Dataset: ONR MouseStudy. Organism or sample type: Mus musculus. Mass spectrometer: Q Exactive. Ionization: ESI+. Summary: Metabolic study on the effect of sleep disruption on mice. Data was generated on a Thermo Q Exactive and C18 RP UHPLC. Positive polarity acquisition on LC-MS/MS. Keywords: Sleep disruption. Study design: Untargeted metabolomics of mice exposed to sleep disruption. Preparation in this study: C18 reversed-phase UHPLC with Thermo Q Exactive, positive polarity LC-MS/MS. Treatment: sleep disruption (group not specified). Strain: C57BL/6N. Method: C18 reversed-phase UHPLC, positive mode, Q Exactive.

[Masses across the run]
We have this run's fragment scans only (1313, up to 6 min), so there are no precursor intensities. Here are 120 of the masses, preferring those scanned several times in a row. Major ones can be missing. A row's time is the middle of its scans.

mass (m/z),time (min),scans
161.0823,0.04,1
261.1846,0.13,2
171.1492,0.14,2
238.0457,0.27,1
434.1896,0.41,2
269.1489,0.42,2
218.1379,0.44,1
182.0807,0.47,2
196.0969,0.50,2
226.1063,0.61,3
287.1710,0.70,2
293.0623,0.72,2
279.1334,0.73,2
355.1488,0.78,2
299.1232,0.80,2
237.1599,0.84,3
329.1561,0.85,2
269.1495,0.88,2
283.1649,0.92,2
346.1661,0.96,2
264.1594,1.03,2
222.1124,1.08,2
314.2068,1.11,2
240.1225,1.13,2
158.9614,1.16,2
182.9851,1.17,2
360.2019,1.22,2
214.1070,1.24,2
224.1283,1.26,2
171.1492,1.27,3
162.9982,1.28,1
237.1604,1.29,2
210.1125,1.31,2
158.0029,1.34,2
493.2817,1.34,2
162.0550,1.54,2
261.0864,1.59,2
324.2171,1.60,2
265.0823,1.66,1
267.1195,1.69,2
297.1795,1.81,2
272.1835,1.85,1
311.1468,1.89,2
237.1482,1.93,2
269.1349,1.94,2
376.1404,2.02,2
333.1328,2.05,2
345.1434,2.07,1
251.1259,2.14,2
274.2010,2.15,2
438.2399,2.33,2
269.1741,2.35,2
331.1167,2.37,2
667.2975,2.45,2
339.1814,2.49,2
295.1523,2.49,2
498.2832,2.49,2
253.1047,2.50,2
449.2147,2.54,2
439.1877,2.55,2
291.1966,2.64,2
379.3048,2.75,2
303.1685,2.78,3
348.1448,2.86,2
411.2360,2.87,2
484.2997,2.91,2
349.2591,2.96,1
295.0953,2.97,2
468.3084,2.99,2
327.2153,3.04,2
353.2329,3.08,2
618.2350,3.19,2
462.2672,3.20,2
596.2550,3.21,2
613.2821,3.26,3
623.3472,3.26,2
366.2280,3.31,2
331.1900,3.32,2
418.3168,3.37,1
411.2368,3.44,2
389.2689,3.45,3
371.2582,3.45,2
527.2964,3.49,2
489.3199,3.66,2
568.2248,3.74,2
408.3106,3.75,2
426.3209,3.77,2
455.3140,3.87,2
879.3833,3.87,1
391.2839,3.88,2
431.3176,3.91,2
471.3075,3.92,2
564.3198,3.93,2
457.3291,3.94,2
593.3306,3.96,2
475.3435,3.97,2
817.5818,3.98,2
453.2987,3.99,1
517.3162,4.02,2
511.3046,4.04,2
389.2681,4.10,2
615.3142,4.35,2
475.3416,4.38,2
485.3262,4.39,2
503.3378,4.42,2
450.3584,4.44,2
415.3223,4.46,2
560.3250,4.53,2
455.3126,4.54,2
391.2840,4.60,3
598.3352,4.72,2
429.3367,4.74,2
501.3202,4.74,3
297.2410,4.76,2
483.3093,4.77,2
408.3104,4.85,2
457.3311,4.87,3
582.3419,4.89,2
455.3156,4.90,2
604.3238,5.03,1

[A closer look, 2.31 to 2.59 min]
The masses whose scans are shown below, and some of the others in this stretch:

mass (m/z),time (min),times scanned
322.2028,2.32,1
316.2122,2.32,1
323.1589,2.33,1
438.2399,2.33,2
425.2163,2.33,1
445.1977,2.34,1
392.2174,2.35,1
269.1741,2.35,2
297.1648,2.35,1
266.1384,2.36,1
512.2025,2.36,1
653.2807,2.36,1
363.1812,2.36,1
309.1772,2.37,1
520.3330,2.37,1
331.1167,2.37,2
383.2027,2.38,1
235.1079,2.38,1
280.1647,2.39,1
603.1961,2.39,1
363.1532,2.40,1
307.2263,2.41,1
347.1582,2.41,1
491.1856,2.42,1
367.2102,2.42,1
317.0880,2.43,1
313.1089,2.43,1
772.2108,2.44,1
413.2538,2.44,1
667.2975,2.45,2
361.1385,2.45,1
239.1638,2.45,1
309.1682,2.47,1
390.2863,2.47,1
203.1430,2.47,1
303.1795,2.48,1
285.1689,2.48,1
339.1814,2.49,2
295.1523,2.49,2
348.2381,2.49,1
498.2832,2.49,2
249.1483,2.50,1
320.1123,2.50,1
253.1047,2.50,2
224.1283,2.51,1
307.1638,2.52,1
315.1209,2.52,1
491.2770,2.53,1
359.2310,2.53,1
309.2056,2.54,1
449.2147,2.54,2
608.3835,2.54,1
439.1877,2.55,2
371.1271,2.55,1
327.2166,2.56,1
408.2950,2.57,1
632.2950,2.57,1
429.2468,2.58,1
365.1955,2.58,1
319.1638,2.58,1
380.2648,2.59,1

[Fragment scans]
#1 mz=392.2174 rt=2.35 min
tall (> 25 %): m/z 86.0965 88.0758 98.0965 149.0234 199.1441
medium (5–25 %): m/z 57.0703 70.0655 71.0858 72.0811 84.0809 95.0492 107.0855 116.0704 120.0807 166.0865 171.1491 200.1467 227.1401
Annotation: Tentative composition C20H30N3O5+. (p = 0.56)

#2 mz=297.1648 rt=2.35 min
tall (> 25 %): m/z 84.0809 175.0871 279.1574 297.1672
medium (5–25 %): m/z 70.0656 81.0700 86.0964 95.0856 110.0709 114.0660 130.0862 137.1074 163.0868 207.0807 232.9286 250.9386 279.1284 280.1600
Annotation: Small ions: 95.0856 C7H11+, 86.0964 C5H12N+, 84.0809 C5H10N+, 81.0700 C6H9+, 70.0656 C4H8N+. Commonly read as 86.0964 (leucine or isoleucine immonium), 84.0809 (lysine or pipecolate immonium), 70.0656 (proline immonium), though other structures fit.

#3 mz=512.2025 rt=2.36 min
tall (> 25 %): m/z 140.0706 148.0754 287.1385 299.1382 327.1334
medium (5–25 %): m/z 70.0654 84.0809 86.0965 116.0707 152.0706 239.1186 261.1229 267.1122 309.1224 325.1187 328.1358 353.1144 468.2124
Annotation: Losses from the precursor: CO2 to 468.2124, C8H13NO5 to 309.1224. Tentative composition C26H30N3O8+. (p = 0.75)

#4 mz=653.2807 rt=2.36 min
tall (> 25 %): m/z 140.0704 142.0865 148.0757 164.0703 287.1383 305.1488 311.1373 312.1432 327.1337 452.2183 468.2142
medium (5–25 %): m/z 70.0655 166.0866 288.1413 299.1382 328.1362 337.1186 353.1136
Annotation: Small ions: 142.0865 C7H12NO2+, 70.0655 C4H8N+. Commonly read as 70.0655 (proline immonium), though other structures fit. Tentative formulas, best first: C36H40F3N2O6+ 0.28.

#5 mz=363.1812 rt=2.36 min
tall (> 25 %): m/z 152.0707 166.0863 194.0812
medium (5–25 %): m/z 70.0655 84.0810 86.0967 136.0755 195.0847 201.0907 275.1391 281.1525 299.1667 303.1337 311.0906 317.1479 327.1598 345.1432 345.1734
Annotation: Small ions: 152.0707 C8H10NO2+, 86.0967 C5H12N+, 84.0810 C5H10N+, 70.0655 C4H8N+.

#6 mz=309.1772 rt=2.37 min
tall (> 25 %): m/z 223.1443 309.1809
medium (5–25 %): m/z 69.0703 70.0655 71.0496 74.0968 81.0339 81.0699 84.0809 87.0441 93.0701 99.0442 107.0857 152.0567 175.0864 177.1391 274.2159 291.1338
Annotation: Small ions: 87.0441 C4H7O2+, 84.0809 C5H10N+, 81.0699 C6H9+, 81.0339 C5H5O+, 71.0496 C4H7O+. Commonly read as 84.0809 (lysine or pipecolate immonium), though other structures fit.

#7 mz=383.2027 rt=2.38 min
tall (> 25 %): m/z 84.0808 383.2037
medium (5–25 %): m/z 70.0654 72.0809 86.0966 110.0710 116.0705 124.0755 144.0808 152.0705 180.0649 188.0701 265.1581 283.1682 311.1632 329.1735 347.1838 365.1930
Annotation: Losses from the precursor: H2O to 365.1930. Small ions: 144.0808 C10H10N+, 116.0705 C5H10NO2+, 86.0966 C5H12N+, 84.0808 C5H10N+, 70.0654 C4H8N+. Commonly read as 86.0966 (leucine or isoleucine immonium), 84.0808 (lysine or pipecolate immonium), 70.0654 (proline immonium), though other structures fit.

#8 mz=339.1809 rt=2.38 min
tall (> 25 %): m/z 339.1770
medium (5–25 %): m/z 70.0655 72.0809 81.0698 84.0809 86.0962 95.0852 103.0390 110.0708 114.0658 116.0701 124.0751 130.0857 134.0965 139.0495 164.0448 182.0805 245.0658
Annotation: Small ions: 134.0965 C9H12N+, 110.0708 C5H8N3+, 103.0390 C4H7O3+, 84.0809 C5H10N+, 70.0655 C4H8N+. Commonly read as 110.0708 (histidine immonium), 84.0809 (lysine or pipecolate immonium), 70.0655 (proline immonium), though other structures fit.

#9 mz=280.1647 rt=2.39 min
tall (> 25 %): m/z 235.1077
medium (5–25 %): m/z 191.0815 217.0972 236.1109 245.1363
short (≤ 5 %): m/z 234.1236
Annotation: Losses from the precursor: C2H7N to 235.1077. Tentative composition C14H22N3O3+. (p = 0.86)

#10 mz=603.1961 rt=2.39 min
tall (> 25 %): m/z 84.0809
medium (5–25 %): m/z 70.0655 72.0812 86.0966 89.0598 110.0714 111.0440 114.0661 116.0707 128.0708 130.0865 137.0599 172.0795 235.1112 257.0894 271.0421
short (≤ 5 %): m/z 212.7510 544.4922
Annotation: Small ions: 130.0865 C6H12NO2+, 116.0707 C5H10NO2+, 86.0966 C5H12N+, 84.0809 C5H10N+, 70.0655 C4H8N+. Commonly read as 86.0966 (leucine or isoleucine immonium), 84.0809 (lysine or pipecolate immonium), 70.0655 (proline immonium), though other structures fit.

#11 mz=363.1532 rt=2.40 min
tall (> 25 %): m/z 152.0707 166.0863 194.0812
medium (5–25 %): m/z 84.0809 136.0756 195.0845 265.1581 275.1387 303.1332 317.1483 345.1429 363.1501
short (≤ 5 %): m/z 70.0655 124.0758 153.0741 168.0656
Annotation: Losses from the precursor: H2O to 345.1429. Tentative composition C18H23N2O6+. (p = 0.50)

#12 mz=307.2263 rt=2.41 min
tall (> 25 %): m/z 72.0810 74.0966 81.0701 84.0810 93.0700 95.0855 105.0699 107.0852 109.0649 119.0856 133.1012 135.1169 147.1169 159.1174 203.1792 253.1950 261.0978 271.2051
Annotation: Losses from the precursor: 2 H2O to 271.2051, 3 H2O to 253.1950. Small ions: 159.1174 C12H15+, 95.0855 C7H11+, 84.0810 C5H10N+, 81.0701 C6H9+, 74.0966 C4H12N+. Commonly read as 84.0810 (lysine or pipecolate immonium), though other structures fit.

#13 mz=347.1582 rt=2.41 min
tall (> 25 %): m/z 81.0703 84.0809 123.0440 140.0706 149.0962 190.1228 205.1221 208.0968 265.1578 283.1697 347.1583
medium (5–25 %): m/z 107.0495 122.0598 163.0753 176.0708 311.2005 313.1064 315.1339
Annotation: Small ions: 107.0495 C7H7O+, 84.0809 C5H10N+, 81.0703 C6H9+. Commonly read as 84.0809 (lysine or pipecolate immonium), though other structures fit.

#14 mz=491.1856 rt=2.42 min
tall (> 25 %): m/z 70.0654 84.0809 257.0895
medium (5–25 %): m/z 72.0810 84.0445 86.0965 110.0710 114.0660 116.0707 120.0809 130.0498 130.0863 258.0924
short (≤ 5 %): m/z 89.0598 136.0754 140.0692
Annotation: Small ions: 116.0707 C5H10NO2+, 86.0965 C5H12N+, 84.0809 C5H10N+, 72.0810 C4H10N+, 70.0654 C4H8N+. Commonly read as 86.0965 (leucine or isoleucine immonium), 84.0809 (lysine or pipecolate immonium), 70.0654 (proline immonium), though other structures fit.

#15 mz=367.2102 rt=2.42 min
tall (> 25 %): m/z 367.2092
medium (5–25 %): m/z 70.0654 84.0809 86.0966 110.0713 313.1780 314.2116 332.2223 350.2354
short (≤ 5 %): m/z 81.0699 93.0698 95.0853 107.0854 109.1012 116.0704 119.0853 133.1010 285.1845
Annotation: Losses from the precursor: 3 H2O to 313.1780. Small ions: 119.0853 C9H11+, 107.0854 C8H11+, 86.0966 C5H12N+, 84.0809 C5H10N+, 70.0654 C4H8N+. Commonly read as 86.0966 (leucine or isoleucine immonium), 84.0809 (lysine or pipecolate immonium), 70.0654 (proline immonium), though other structures fit.

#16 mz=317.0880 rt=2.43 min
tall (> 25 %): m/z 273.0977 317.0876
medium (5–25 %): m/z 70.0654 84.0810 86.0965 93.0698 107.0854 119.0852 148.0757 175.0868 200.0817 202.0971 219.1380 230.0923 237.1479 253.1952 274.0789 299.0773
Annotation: Losses from the precursor: H2O to 299.0773, CO2 to 273.0977. Tentative composition C14H13N4O5+. This spectrum alone may not be enough to confirm it.

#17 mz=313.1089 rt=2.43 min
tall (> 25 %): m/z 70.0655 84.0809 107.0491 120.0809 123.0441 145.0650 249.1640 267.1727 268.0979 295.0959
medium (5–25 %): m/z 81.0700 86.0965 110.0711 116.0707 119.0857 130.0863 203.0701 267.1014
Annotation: Small ions: 120.0809 C8H10N+, 110.0711 C5H8N3+, 86.0965 C5H12N+, 84.0809 C5H10N+, 70.0655 C4H8N+. Commonly read as 120.0809 (phenylalanine immonium), 110.0711 (histidine immonium), 86.0965 (leucine or isoleucine immonium), though other structures fit.

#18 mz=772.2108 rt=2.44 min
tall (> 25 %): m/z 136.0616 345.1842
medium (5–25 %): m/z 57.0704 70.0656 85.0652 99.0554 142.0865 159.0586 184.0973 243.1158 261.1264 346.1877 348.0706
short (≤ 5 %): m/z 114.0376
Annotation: Small ions: 142.0865 C7H12NO2+, 99.0554 C4H7N2O+, 85.0652 C5H9O+, 70.0656 C4H8N+, 57.0704 C4H9+.

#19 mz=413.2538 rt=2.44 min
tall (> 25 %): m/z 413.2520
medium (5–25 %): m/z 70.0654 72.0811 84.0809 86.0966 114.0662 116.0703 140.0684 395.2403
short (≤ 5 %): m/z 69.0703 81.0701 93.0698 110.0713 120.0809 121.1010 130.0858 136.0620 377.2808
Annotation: Small ions: 116.0703 C5H10NO2+, 86.0966 C5H12N+, 84.0809 C5H10N+, 72.0811 C4H10N+, 70.0654 C4H8N+. Commonly read as 86.0966 (leucine or isoleucine immonium), 84.0809 (lysine or pipecolate immonium), 70.0654 (proline immonium), though other structures fit. Tentative formulas, best first: C23H33N4O3+ 0.23.

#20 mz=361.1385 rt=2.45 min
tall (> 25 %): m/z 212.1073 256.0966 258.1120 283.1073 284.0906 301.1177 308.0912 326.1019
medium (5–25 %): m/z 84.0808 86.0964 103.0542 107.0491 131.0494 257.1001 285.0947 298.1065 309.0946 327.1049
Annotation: Losses from the precursor: H2O + NH3 to 326.1019, C2H4O2 to 301.1177. Small ions: 103.0542 C8H7+, 86.0964 C5H12N+, 84.0808 C5H10N+. Commonly read as 86.0964 (leucine or isoleucine immonium), though other structures fit. Tentative formulas, best first: C18H21N2O6+ 0.32.

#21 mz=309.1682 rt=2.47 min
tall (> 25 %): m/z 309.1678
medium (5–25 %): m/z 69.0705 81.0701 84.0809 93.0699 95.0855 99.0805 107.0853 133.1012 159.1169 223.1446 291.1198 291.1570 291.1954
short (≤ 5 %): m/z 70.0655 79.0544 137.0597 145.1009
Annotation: Losses from the precursor: H2O to 291.1570. Small ions: 95.0855 C7H11+, 93.0699 C7H9+, 84.0809 C5H10N+, 81.0701 C6H9+, 69.0705 C5H9+. Commonly read as 84.0809 (lysine or pipecolate immonium), though other structures fit.

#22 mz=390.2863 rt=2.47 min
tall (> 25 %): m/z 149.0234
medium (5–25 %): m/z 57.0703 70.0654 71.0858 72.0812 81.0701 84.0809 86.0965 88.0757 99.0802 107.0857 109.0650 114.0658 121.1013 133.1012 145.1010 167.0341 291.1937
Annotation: Tentative composition C20H40NO6+. (p = 0.78)

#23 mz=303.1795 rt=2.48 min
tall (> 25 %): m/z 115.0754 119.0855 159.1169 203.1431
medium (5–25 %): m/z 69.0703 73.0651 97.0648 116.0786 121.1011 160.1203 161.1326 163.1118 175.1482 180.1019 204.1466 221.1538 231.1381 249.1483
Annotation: C15H27O6+; most likely C15H26O6 as [M+H]+. No structure assigned. (p = 0.75)

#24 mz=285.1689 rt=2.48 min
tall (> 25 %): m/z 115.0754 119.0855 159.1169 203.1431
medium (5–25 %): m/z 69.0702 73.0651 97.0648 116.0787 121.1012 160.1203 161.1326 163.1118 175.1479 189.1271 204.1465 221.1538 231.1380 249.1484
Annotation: Elutes with scan 23, and together they fit one molecule, C15H26O6, as [M+H]+ there and [M+H-H2O]+ here. So this ion is probably C15H25O5+.

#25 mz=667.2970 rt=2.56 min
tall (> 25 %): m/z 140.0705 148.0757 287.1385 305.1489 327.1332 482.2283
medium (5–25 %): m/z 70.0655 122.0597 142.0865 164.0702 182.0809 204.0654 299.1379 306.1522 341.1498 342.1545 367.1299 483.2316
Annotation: C34H43N4O10+; most likely C34H42N4O10 as [M+H]+. No structure assigned. (p = 0.75).
Structure candidates for C34H42N4O10 [M+H]+, most likely first:
- COC(=O)C1C(=O)c2c([nH]c(CC3NC(=O)C(C)=C3CCO)c2C)C1c1[nH]c(CC2NC(=O)C(C(O)CO)=C2C)c(C)c1CCC(=O)O (in silico), p=0.07
- Cc1c(C=O)[nH]c(Cc2[nH]c3c(c2C)C(=O)C(C(=O)O)C3c2[nH]c(CC3NC(=O)C(C(O)CO)C3C)c(C)c2CCC(=O)O)c1CCO (in silico), p=0.03
- other, p=0.90

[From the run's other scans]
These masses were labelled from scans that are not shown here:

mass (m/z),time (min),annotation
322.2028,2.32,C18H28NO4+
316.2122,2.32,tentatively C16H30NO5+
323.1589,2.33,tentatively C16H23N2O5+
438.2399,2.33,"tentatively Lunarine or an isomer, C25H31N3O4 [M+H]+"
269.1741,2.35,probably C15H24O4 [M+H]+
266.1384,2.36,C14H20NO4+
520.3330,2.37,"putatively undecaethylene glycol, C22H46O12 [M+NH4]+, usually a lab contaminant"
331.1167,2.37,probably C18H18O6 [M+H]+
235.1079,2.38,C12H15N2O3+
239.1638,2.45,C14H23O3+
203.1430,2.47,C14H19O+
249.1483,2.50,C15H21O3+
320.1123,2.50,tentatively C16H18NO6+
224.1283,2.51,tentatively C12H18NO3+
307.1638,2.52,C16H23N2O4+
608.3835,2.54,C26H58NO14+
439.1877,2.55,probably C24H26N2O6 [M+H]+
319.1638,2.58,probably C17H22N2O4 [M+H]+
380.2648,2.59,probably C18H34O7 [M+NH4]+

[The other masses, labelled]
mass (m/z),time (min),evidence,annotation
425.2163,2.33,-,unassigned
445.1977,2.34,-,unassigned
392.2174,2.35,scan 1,tentatively C20H30N3O5+
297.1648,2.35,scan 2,unassigned
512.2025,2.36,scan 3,tentatively C26H30N3O8+
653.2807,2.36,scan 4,unassigned
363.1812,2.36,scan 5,unassigned
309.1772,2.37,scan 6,unassigned
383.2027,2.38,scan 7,unassigned
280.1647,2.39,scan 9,tentatively C14H22N3O3+
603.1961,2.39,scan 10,unassigned
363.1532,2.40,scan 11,tentatively C18H23N2O6+
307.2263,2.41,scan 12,unassigned
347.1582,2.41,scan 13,unassigned
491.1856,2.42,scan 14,unassigned
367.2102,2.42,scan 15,unassigned
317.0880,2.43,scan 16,tentatively C14H13N4O5+
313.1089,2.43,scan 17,unassigned
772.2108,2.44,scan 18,unassigned
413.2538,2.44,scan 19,unassigned
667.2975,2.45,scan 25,probably C34H42N4O10 [M+H]+
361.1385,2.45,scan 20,unassigned
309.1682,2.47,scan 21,unassigned
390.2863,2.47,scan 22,tentatively C20H40NO6+
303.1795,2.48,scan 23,probably C15H26O6 [M+H]+
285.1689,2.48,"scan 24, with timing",probably [M+H-H2O]+ of the molecule that gives 303.1795 (C15H26O6)
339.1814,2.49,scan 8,unassigned
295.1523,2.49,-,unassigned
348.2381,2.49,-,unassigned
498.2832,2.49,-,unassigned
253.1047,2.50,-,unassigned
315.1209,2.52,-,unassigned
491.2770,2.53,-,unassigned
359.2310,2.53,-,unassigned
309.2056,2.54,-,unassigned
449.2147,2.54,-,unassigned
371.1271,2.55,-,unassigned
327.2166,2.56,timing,probably [M+H-2H2O]+ of the molecule that gives 380.2648 (C18H34O7)
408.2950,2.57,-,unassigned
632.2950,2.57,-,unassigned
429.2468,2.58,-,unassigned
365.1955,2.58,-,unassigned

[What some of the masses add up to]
- At 2.48 min, 2 masses probably come from one molecule, C15H26O6: 303.1795 [M+H]+ and 285.1689 [M+H-H2O]+.
- At 2.59 min, 2 masses probably come from one molecule, C18H34O7: 380.2648 [M+NH4]+ and 327.2166 [M+H-2H2O]+.